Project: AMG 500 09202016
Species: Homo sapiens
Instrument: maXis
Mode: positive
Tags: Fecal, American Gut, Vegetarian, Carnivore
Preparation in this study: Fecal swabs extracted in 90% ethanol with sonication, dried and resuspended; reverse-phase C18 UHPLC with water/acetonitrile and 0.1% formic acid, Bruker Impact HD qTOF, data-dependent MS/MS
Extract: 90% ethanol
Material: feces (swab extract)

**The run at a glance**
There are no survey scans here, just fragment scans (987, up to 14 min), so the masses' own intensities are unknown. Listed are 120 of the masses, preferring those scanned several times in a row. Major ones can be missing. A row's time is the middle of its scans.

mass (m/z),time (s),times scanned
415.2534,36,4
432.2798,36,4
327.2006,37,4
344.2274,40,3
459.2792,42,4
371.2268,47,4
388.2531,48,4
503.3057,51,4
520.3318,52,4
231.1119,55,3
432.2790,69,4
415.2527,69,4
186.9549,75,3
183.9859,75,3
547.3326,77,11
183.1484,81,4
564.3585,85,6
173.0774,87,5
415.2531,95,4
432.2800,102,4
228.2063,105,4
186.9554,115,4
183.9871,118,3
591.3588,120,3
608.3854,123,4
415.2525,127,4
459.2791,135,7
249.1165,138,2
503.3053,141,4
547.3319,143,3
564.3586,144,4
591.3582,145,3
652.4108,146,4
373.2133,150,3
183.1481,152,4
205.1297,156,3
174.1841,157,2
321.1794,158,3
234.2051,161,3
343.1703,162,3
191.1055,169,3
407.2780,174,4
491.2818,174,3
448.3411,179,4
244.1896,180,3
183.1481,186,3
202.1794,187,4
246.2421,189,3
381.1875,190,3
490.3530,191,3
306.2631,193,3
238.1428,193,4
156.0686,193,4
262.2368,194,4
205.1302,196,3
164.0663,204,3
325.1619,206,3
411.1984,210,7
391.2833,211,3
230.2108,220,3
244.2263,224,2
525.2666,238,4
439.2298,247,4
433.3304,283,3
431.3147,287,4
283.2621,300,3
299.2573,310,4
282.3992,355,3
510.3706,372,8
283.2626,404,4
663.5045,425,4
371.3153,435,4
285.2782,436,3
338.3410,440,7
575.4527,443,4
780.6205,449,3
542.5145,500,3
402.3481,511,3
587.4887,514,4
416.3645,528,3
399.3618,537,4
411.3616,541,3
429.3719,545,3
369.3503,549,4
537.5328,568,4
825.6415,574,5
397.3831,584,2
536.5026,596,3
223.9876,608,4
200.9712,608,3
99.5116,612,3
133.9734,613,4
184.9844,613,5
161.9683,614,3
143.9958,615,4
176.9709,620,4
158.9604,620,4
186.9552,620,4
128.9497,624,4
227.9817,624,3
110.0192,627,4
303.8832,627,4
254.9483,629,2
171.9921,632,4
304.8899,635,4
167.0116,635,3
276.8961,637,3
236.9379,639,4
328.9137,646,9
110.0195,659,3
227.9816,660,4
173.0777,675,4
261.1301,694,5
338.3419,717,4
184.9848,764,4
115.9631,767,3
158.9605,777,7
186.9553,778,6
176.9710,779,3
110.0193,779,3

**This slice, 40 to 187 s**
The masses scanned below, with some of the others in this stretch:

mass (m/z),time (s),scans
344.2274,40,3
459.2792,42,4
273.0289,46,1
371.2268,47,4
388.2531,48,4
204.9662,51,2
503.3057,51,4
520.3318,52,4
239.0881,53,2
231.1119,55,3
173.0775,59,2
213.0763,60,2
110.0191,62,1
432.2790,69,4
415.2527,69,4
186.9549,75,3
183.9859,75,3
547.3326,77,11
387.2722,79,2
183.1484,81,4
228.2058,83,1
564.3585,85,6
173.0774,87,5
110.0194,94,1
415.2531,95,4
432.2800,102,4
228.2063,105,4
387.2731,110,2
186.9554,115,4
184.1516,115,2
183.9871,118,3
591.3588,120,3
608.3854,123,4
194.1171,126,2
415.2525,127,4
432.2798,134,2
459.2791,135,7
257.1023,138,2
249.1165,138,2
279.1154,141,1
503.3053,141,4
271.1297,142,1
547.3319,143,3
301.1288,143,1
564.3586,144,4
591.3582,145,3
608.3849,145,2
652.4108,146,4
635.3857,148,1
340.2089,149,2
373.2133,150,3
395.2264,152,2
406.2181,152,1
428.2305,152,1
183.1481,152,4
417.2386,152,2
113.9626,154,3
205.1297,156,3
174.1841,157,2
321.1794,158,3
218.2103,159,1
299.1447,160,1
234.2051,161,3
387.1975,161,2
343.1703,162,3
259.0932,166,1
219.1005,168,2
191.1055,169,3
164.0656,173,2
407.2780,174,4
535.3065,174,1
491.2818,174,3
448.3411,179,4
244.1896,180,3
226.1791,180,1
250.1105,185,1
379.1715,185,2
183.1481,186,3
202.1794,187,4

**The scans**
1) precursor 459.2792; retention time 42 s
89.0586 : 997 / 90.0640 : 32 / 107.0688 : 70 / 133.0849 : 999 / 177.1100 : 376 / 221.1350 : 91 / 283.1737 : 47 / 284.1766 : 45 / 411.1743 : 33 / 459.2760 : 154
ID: Tentative: decaethylene glycol (C20H42O11, [M+H]+), OCCOCCOCCOCCOCCOCCOCCOCCOCCOCCO, or a close isomer.
Peaks:
  m/z 89.0586 C4H9O2+
  m/z 107.0688 C4H11O3+
  m/z 133.0849 C6H13O3+
  m/z 177.1100 C8H17O4+
  m/z 283.1737 C12H27O7+ (loss of C8H16O4)
  m/z 459.2760 C20H43O11+ precursor

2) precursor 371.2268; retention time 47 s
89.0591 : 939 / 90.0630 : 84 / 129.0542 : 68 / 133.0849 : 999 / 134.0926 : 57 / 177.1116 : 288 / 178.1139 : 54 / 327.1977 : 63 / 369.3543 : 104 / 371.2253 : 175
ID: Ion formula C16H35O9+; adduct and structure open. Estimated probability 0.96.
Peaks:
  m/z 89.0591 C4H9O2+
  m/z 129.0542 C6H9O3+
  m/z 133.0849 C6H13O3+
  m/z 177.1116 C8H17O4+ (loss of C8H18O5)
  m/z 327.1977 C14H31O8+ (loss of C2H4O)
  m/z 371.2253 C16H35O9+ precursor

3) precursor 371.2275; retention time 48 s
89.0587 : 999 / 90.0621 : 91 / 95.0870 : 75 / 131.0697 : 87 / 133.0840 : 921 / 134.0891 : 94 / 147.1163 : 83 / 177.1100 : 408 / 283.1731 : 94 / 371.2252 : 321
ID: Ion formula C16H35O9+; adduct and structure open. Estimated probability 0.99.
Peaks:
  m/z 89.0587 C4H9O2+
  m/z 131.0697 C6H11O3+
  m/z 133.0840 C6H13O3+
  m/z 147.1163 C11H15+
  m/z 177.1100 C8H17O4+ (loss of C8H18O5)
  m/z 283.1731 C12H27O7+ (loss of C4H8O2)
  m/z 371.2252 C16H35O9+ precursor

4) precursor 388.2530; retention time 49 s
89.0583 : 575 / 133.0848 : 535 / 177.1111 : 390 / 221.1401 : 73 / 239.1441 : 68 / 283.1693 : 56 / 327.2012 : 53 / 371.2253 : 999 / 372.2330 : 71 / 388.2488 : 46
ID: Likely Octaethylene glycol, OCCOCCOCCOCCOCCOCCOCCOCCO (C16H34O9, [M+NH4]+). Estimated probability 0.89.
Chance of each structure for C16H34O9 [M+NH4]+:
  Octaethylene glycol, OCCOCCOCCOCCOCCOCCOCCOCCO: 89%
  other: 11%
Peaks:
  m/z 89.0583 C4H9O2+ (piece *CCOCCO)
  m/z 133.0848 C6H13O3+ (piece *CCOCCOCCO)
  m/z 177.1111 C8H17O4+ (piece *CCOCCOCCOCCO)
  m/z 327.2012 C14H31O8+ (piece *OCCOCCOCCOCCOCCOCCOCCO)
  m/z 371.2253 C16H35O9+ (loss of NH3)
  m/z 388.2488 C16H38NO9+ precursor

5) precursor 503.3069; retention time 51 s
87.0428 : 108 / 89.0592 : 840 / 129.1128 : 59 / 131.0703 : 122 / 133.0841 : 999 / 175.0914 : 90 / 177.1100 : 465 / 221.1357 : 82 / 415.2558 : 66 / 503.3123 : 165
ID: Formula C22H46O12, ion [M+H]+. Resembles undecaethylene glycol (OCCOCCOCCOCCOCCOCCOCCOCCOCCOCCOCCO) but not peak for peak; possibly an isomer.
Peaks:
  m/z 87.0428 C4H7O2+
  m/z 89.0592 C4H9O2+
  m/z 131.0703 C6H11O3+
  m/z 133.0841 C6H13O3+
  m/z 177.1100 C8H17O4+
  m/z 221.1357 C10H21O5+

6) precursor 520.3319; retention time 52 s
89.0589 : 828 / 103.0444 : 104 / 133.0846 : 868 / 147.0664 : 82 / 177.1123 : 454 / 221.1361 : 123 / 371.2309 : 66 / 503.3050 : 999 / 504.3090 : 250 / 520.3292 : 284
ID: Appears at about the same time as scan 5, and the two masses fit one molecule, C22H46O12, as [M+H]+ there and [M+NH4]+ here. That would make the ion C22H50NO12+.
Peaks:
  m/z 89.0589 C4H9O2+
  m/z 133.0846 C6H13O3+
  m/z 177.1123 C11H15NO+•
  m/z 221.1361 C10H21O5+
  m/z 503.3050 C22H47O12+ (loss of NH3)
  m/z 520.3292 C22H50NO12+ precursor

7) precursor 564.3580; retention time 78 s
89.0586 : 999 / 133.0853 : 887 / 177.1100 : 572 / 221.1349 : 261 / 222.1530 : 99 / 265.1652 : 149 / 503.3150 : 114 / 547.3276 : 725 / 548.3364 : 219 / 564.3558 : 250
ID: dodecaethylene glycol, OCCOCCOCCOCCOCCOCCOCCOCCOCCOCCOCCOCCO; C24H50O13, [M+NH4]+. No standard was run. Estimated probability 0.91. Class: Organooxygen compounds.
Chance of each structure for C24H50O13 [M+NH4]+:
  dodecaethylene glycol, OCCOCCOCCOCCOCCOCCOCCOCCOCCOCCOCCOCCO: 91%
  other: 9%
Peaks:
  m/z 89.0586 C4H9O2+ (piece *CCOCCO)
  m/z 133.0853 C6H13O3+ (piece *CCOCCOCCO)
  m/z 177.1100 C8H17O4+ (piece *CCOCCOCCOCCO)
  m/z 265.1652 C15H23NO3+•
  m/z 547.3276 C24H51O13+ (loss of NH3)
  m/z 564.3558 C24H54NO13+ precursor

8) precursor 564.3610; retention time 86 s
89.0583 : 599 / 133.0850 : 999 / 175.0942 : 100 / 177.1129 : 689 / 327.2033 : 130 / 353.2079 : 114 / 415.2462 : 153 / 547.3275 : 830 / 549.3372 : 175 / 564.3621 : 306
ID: Ion formula C24H54NO13+; adduct and structure open. Estimated probability 1.00. Class: Organooxygen compounds.
Peaks:
  m/z 89.0583 C4H9O2+
  m/z 133.0850 C6H13O3+
  m/z 175.0942 C8H15O4+
  m/z 177.1129 C11H15NO+•
  m/z 547.3275 C24H51O13+ (loss of NH3)

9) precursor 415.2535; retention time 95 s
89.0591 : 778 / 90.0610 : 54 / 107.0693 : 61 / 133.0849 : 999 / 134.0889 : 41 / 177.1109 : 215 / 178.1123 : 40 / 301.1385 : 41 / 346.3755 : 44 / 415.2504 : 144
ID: C18H38O10, [M+H]+: Nonaethylene glycol or an isomer (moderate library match). OCCOCCOCCOCCOCCOCCOCCOCCOCCO.
Peaks:
  m/z 89.0591 C4H9O2+
  m/z 107.0693 C4H11O3+
  m/z 133.0849 C6H13O3+
  m/z 177.1109 C8H17O4+
  m/z 415.2504 C18H39O10+ precursor

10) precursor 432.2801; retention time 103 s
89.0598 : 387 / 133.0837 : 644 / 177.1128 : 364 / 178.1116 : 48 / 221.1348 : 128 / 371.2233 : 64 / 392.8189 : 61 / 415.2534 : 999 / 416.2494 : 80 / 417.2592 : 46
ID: Ion formula C18H42NO10+; adduct and structure open. Estimated probability 1.00.
Peaks:
  m/z 89.0598 C4H9O2+
  m/z 133.0837 C6H13O3+
  m/z 177.1128 C11H15NO+•
  m/z 371.2233 C16H35O9+ (loss of C2H7NO)
  m/z 415.2534 C18H39O10+ (loss of NH3)

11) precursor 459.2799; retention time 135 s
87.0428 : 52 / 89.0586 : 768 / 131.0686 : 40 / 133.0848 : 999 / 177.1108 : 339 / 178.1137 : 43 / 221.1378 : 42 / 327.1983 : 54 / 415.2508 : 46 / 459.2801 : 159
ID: Level 3: C20H42O11 | [M+H]+ | decaethylene glycol or isomer | OCCOCCOCCOCCOCCOCCOCCOCCOCCOCCO.
Peaks:
  m/z 87.0428 C4H7O2+
  m/z 89.0586 C4H9O2+
  m/z 131.0686 C6H11O3+
  m/z 133.0848 C6H13O3+
  m/z 177.1108 C8H17O4+
  m/z 221.1378 C10H21O5+
  m/z 327.1983 C14H31O8+ (loss of C6H12O3)
  m/z 415.2508 C18H39O10+ (loss of C2H4O)
  m/z 459.2801 C20H43O11+ precursor

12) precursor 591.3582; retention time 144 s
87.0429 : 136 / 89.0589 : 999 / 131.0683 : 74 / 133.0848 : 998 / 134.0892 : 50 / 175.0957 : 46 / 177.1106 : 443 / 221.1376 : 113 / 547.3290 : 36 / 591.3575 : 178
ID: Neutral formula C26H54O14 ([M+H]+); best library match HO-PEG13-OH, SMILES OCCOCCOCCOCCOCCOCCOCCOCCOCCOCCOCCOCCOCCO.
Peaks:
  m/z 87.0429 C4H7O2+
  m/z 89.0589 C4H9O2+ (piece *CCOCCO)
  m/z 131.0683 C6H11O3+
  m/z 133.0848 C6H13O3+ (piece *CCOCCOCCO)
  m/z 175.0957 C8H15O4+
  m/z 177.1106 C8H17O4+ (piece *CCOCCOCCOCCO)
  m/z 221.1376 C10H21O5+ (piece *CCOCCOCCOCCOCCO)
  m/z 591.3575 C26H55O14+ precursor

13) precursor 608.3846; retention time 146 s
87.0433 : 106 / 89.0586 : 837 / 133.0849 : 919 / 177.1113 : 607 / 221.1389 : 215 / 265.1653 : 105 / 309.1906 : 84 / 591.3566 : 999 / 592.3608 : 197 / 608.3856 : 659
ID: Appears at about the same time as scan 12, and the two masses fit one molecule, C26H54O14, as [M+H]+ there and [M+NH4]+ here. So this ion is probably C26H58NO14+.
Peaks:
  m/z 87.0433 C4H7O2+
  m/z 89.0586 C4H9O2+
  m/z 133.0849 C6H13O3+
  m/z 177.1113 C8H17O4+
  m/z 221.1389 C13H19NO2+•
  m/z 265.1653 C15H23NO3+•
  m/z 591.3566 C26H55O14+ (loss of NH3)
  m/z 608.3856 C26H58NO14+ precursor

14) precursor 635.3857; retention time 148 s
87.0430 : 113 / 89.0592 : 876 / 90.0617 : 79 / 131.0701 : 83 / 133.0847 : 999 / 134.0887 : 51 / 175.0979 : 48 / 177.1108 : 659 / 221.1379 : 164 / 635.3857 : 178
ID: Ion formula C28H59O15+; adduct and structure open. Estimated probability 1.00.
Peaks:
  m/z 87.0430 C4H7O2+
  m/z 89.0592 C4H9O2+
  m/z 131.0701 C6H11O3+
  m/z 133.0847 C6H13O3+
  m/z 177.1108 C8H17O4+
  m/z 221.1379 C10H21O5+
  m/z 635.3857 C28H59O15+ precursor

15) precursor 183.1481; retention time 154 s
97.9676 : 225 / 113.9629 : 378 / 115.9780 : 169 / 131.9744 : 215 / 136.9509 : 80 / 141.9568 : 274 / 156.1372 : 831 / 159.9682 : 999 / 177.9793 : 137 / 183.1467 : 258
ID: Ion C10H19N2O+, likely [M+H]+ of C10H18N2O; structure open. Some main peaks are unassigned, so the spectrum may be mixed.

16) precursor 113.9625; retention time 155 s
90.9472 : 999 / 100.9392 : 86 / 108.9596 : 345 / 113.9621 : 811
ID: Likely inorganic or metal-containing ion. Estimated probability 0.80.

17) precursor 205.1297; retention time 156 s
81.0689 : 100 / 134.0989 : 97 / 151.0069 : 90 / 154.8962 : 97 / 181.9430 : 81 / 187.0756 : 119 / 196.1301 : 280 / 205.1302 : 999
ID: Appears at about the same time as scan 15, and together they fit one molecule, C10H18N2O, as [M+H]+ there and [M+Na]+ here. The ion is then C10H18N2NaO+.

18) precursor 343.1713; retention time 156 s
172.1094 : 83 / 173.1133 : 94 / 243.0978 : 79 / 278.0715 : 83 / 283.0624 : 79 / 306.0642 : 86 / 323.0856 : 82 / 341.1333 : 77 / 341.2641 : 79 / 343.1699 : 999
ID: Tentative composition C15H28NaO7+. This ion alone may not settle the call.

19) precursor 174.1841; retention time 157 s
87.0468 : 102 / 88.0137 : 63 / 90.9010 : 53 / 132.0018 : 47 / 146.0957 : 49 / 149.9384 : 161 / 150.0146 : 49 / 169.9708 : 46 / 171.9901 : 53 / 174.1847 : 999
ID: Tentative composition C10H24NO+. A better scan would help confirm this.

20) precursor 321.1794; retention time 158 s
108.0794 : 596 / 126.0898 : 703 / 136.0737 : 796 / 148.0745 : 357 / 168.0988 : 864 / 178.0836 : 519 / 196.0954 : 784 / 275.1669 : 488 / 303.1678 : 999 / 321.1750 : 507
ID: Precursor loses H2O to 303.1678. No confident formula. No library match.

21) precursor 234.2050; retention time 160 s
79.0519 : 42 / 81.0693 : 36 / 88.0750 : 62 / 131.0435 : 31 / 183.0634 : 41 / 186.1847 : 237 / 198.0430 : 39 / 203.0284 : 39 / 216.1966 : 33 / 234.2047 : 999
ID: Ion C12H28NO3+, likely [M+H]+ of C12H27NO3; structure open. A better scan would help confirm this. Estimated probability 0.73.
Chance of each structure for C12H27NO3 [M+H]+:
  N,N-bis(2-hydroxyethyl)octan-1-amine oxide, CCCCCCCC[N+]([O-])(CCO)CCO: 48%
  CCCCC(CC)C[N+]([O-])(CCO)CCO (in silico): 3%
  other: 49%
Peaks:
  m/z 81.0693 C6H9+
  m/z 88.0750 C4H10NO+ (loss of C8H18O2)
  m/z 186.1847 C11H24NO+ (loss of CH4O2)
  m/z 234.2047 C12H28NO3+ precursor

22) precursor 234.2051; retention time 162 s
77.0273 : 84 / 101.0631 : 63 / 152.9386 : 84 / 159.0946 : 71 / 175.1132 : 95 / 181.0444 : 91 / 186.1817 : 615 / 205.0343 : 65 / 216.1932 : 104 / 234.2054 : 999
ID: Ion formula C12H28NO3+; adduct and structure open. A better scan would help confirm this.

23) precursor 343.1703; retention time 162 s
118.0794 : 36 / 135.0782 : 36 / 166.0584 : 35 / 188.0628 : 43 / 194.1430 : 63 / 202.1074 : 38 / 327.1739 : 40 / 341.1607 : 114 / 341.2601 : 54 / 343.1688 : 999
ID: No confident formula. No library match.

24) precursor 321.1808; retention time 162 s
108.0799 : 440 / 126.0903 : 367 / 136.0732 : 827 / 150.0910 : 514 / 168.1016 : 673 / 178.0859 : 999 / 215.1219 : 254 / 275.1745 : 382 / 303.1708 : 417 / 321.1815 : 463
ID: Tentative composition C17H25N2O4+. Estimated probability 0.56.
Peaks:
  m/z 108.0799 C7H10N+
  m/z 126.0903 C7H12NO+ (loss of C10H13NO3)
  m/z 150.0910 C9H12NO+ (loss of C8H13NO3)
  m/z 168.1016 C9H14NO2+ (loss of C8H11NO2)
  m/z 178.0859 C10H12NO2+ (loss of C7H13NO2)
  m/z 275.1745 C16H23N2O2+ (loss of CH2O2)
  m/z 321.1815 C17H25N2O4+ precursor

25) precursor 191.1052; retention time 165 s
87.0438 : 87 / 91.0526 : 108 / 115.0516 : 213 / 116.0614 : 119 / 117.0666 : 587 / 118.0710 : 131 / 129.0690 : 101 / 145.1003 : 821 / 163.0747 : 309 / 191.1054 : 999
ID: Ion formula C12H15O2+; adduct and structure open. A better scan would help confirm this. Estimated probability 0.96.
Peaks:
  m/z 87.0438 C4H7O2+ (loss of C8H8)
  m/z 91.0526 C7H7+ (loss of C5H8O2)
  m/z 116.0614 C9H8+•
  m/z 129.0690 C10H9+ (loss of C2H6O2)
  m/z 145.1003 C11H13+ (loss of CH2O2)
  m/z 163.0747 C10H11O2+ (loss of C2H4)
  m/z 191.1054 C12H15O2+ precursor

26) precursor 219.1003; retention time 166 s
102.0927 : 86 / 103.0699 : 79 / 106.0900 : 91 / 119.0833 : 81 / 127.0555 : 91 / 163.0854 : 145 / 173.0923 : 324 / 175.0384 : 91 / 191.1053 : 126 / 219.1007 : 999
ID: Ion C13H15O3+, likely [M+H]+ of C13H14O3; structure open.

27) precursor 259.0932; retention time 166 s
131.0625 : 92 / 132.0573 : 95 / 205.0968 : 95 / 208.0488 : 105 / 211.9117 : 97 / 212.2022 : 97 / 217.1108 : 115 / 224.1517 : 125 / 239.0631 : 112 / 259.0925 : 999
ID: Ion formula C13H16NaO4+; adduct and structure open. This ion alone may not settle the call.

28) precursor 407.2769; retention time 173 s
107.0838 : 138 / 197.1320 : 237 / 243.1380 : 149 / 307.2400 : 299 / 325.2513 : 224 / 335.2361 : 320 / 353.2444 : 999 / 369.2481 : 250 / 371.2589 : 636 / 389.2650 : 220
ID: Ion formula C24H39O5+; adduct and structure open. Estimated probability 1.00. Class: Steroids and steroid derivatives.
Chance of each structure for C24H38O5 [M+H]+:
  3-alpha-7-beta-12-keto, CC(CCC(=O)O)C1CCC2C3C(O)CC4CC(O)CCC4(C)C3CC(=O)C12C: 8%
  3alpha,12beta-Dihydroxy-11-oxo-5beta-cholan-24-oic Acid, CC(CCC(=O)O)C1CCC2C3CCC4CC(O)CCC4(C)C3C(=O)C(O)C12C: 7%
  7-Ketodeoxycholic acid, CC(CCC(=O)O)C1CCC2C3C(=O)CC4CC(O)CCC4(C)C3CC(O)C12C: 4%
  other: 81%
Peaks:
  m/z 107.0838 C8H11+
  m/z 197.1320 C15H17+
  m/z 307.2400 C23H31+
  m/z 325.2513 C23H33O+
  m/z 335.2361 C24H31O+
  m/z 353.2444 C24H33O2+ (loss of 3 H2O)
  m/z 389.2650 C24H37O4+ (loss of H2O)

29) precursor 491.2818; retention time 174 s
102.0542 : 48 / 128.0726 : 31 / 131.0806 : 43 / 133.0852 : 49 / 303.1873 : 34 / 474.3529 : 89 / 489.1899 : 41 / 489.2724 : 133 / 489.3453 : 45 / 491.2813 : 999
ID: Tentative composition C22H44NaO10+. This ion alone may not settle the call.

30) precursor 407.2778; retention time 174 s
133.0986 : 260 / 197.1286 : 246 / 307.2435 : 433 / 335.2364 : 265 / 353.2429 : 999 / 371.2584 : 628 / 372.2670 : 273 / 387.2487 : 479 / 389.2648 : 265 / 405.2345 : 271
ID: Ion C24H39O5+, likely [M+H]+ of C24H38O5; structure open. Some main peaks are unassigned, so the spectrum may be mixed.

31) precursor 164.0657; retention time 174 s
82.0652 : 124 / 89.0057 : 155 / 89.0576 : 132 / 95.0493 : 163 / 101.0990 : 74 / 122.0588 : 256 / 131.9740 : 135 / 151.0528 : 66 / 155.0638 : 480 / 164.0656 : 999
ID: No confident formula. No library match.

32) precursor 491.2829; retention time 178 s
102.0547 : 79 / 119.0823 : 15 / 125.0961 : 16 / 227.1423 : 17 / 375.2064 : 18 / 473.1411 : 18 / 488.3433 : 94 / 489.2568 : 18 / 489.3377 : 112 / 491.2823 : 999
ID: Tentative composition C22H44NaO10+. This ion alone may not settle the call.

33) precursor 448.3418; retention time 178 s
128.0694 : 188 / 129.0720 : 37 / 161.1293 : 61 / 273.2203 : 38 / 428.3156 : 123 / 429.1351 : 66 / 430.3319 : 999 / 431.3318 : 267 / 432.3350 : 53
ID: Tentative composition C27H46NO4+. A better scan would help confirm this.

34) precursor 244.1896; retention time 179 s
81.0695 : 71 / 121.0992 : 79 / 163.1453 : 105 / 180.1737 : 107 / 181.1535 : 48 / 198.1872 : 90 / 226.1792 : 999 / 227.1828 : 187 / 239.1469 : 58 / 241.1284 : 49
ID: Ion C13H26NO3+, likely [M+H]+ of C13H25NO3; structure open. A better scan would help confirm this. Estimated probability 0.92.
Chance of each structure for C13H25NO3 [M+H]+:
  N-Undecanoylglycine, CCCCCCCCCCC(=O)NCC(=O)O: 31%
  other: 69%
Peaks:
  m/z 81.0695 C6H9+ (loss of C7H17NO3)
  m/z 121.0992 C9H13+
  m/z 180.1737 C12H22N+ (loss of CH2O2 + H2O)
  m/z 226.1792 C13H24NO2+ (loss of H2O)

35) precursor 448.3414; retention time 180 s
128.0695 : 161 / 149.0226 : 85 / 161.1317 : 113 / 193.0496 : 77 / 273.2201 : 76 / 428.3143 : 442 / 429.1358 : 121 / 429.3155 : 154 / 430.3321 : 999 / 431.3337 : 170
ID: Ion formula C27H46NO4+; adduct and structure open.

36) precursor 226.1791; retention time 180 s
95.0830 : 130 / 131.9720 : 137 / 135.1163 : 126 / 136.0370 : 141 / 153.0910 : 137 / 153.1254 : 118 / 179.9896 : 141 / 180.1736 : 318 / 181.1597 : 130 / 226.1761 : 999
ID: Precursor loses CH2O2 to 180.1736, C3H9NO2 to 135.1163. No confident formula. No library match.

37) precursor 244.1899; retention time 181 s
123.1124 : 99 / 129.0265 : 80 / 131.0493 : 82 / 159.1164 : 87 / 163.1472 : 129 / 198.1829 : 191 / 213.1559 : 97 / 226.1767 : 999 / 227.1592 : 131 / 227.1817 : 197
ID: Ion C13H26NO3+, likely [M+H]+ of C13H25NO3; structure open.

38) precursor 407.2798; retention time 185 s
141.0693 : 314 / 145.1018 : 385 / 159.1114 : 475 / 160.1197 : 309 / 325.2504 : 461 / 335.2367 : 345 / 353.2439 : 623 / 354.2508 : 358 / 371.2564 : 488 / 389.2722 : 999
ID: Ion formula C24H39O5+; adduct and structure open.

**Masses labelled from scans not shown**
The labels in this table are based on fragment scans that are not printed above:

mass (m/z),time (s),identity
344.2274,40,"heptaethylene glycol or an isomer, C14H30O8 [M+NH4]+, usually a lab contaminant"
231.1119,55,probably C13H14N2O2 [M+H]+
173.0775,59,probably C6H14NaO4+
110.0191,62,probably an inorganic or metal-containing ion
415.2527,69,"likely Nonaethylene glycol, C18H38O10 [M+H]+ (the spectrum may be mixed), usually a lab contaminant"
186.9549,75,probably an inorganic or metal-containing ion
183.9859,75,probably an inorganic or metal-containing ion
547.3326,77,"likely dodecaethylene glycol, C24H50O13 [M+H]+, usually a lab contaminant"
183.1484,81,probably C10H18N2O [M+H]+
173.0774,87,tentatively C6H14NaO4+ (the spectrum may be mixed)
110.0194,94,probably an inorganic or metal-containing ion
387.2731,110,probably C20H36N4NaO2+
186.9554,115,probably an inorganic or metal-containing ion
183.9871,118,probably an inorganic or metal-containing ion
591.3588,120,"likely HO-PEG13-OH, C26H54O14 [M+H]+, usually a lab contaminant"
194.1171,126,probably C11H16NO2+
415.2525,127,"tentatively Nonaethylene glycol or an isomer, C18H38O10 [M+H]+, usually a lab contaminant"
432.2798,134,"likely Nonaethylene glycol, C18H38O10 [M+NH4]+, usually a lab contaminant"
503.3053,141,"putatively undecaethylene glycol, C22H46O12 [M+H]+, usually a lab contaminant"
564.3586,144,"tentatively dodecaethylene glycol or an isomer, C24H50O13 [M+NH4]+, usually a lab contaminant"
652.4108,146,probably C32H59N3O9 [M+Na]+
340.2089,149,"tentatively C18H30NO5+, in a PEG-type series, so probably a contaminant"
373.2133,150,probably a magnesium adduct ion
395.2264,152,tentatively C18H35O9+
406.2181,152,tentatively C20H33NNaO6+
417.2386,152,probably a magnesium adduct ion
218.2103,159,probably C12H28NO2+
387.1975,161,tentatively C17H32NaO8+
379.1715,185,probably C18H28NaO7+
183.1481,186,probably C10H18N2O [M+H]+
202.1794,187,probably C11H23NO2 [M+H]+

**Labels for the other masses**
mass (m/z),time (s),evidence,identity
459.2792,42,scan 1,"tentatively decaethylene glycol or an isomer, C20H42O11 [M+H]+, usually a lab contaminant"
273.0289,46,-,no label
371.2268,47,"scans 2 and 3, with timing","probably [M+H]+ of the molecule that gives 388.2531 (likely Octaethylene glycol), usually a lab contaminant"
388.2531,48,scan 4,"likely Octaethylene glycol, C16H34O9 [M+NH4]+, usually a lab contaminant"
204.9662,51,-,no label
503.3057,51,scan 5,"tentatively undecaethylene glycol or an isomer, C22H46O12 [M+H]+, usually a lab contaminant"
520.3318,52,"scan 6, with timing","probably [M+NH4]+ of the molecule that gives 503.3057 (tentatively undecaethylene glycol or an isomer), usually a lab contaminant"
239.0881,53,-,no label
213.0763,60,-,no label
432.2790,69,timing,"probably [M+NH4]+ of the molecule that gives 415.2527 (likely Nonaethylene glycol), usually a lab contaminant"
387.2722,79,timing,probably [2M+Na]+ of the molecule that gives 183.1484 (C10H18N2O)
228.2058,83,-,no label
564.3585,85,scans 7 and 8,"dodecaethylene glycol, C24H50O13 [M+NH4]+, usually a lab contaminant"
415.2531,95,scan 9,"tentatively Nonaethylene glycol or an isomer, C18H38O10 [M+H]+, usually a lab contaminant"
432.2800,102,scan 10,C18H42NO10+
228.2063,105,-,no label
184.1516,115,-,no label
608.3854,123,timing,"probably [M+NH4]+ of the molecule that gives 591.3588 (likely HO-PEG13-OH), usually a lab contaminant"
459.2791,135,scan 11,"tentatively decaethylene glycol or an isomer, C20H42O11 [M+H]+, usually a lab contaminant"
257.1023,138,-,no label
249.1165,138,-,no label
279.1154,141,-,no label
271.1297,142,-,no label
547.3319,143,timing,"probably [M+H]+ of the molecule that gives 564.3586 (tentatively dodecaethylene glycol or an isomer), usually a lab contaminant"
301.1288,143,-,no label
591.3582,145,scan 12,"putatively HO-PEG13-OH, C26H54O14 [M+H]+, usually a lab contaminant"
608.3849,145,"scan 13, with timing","probably [M+NH4]+ of the molecule that gives 591.3582 (putatively HO-PEG13-OH), usually a lab contaminant"
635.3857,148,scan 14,"C28H59O15+, in a PEG-type series, so probably a contaminant"
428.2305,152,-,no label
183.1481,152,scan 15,probably C10H18N2O [M+H]+ (the spectrum may be mixed)
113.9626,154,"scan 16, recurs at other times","probably an inorganic or metal-containing ion (perhaps background, or a peak's tail)"
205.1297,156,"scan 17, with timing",probably [M+Na]+ of the molecule that gives 183.1481 (C10H18N2O)
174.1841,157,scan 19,tentatively C10H24NO+
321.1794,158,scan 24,tentatively C17H25N2O4+
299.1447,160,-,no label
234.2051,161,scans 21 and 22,probably C12H27NO3 [M+H]+
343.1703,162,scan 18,tentatively C15H28NaO7+
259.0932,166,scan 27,probably C13H16NaO4+
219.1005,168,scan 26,probably C13H14O3 [M+H]+
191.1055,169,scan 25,probably C12H15O2+
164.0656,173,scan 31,no label
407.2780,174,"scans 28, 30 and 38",probably C24H38O5 [M+H]+ (the spectrum may be mixed)
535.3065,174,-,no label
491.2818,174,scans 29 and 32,tentatively C22H44NaO10+
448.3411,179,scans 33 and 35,tentatively C27H46NO4+
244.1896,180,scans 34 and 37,probably C13H25NO3 [M+H]+
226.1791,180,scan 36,no label
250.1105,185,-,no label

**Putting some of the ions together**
- At 48 s, 2 masses probably come from one molecule, likely Octaethylene glycol (C16H34O9), usually a lab contaminant: 388.2531 [M+NH4]+ and 371.2268 [M+H]+.
- At 51 s, 2 masses probably come from one molecule, tentatively undecaethylene glycol or an isomer (C22H46O12), usually a lab contaminant: 503.3057 [M+H]+ and 520.3318 [M+NH4]+.
- At 69 s, 2 masses probably come from one molecule, likely Nonaethylene glycol (C18H38O10), usually a lab contaminant: 415.2527 [M+H]+ and 432.2790 [M+NH4]+.
- At 81 s, 2 masses probably come from one molecule, C10H18N2O: 183.1484 [M+H]+ and 387.2722 [2M+Na]+.
- At 120 s, 2 masses probably come from one molecule, likely HO-PEG13-OH (C26H54O14), usually a lab contaminant: 591.3588 [M+H]+ and 608.3854 [M+NH4]+.
- At 144 s, 2 masses probably come from one molecule, tentatively dodecaethylene glycol or an isomer (C24H50O13), usually a lab contaminant: 564.3586 [M+NH4]+ and 547.3319 [M+H]+.
- At 145 s, 2 masses probably come from one molecule, putatively HO-PEG13-OH (C26H54O14), usually a lab contaminant: 591.3582 [M+H]+ and 608.3849 [M+NH4]+.
- At 152 s, 2 masses probably come from one molecule, C10H18N2O: 183.1481 [M+H]+ and 205.1297 [M+Na]+.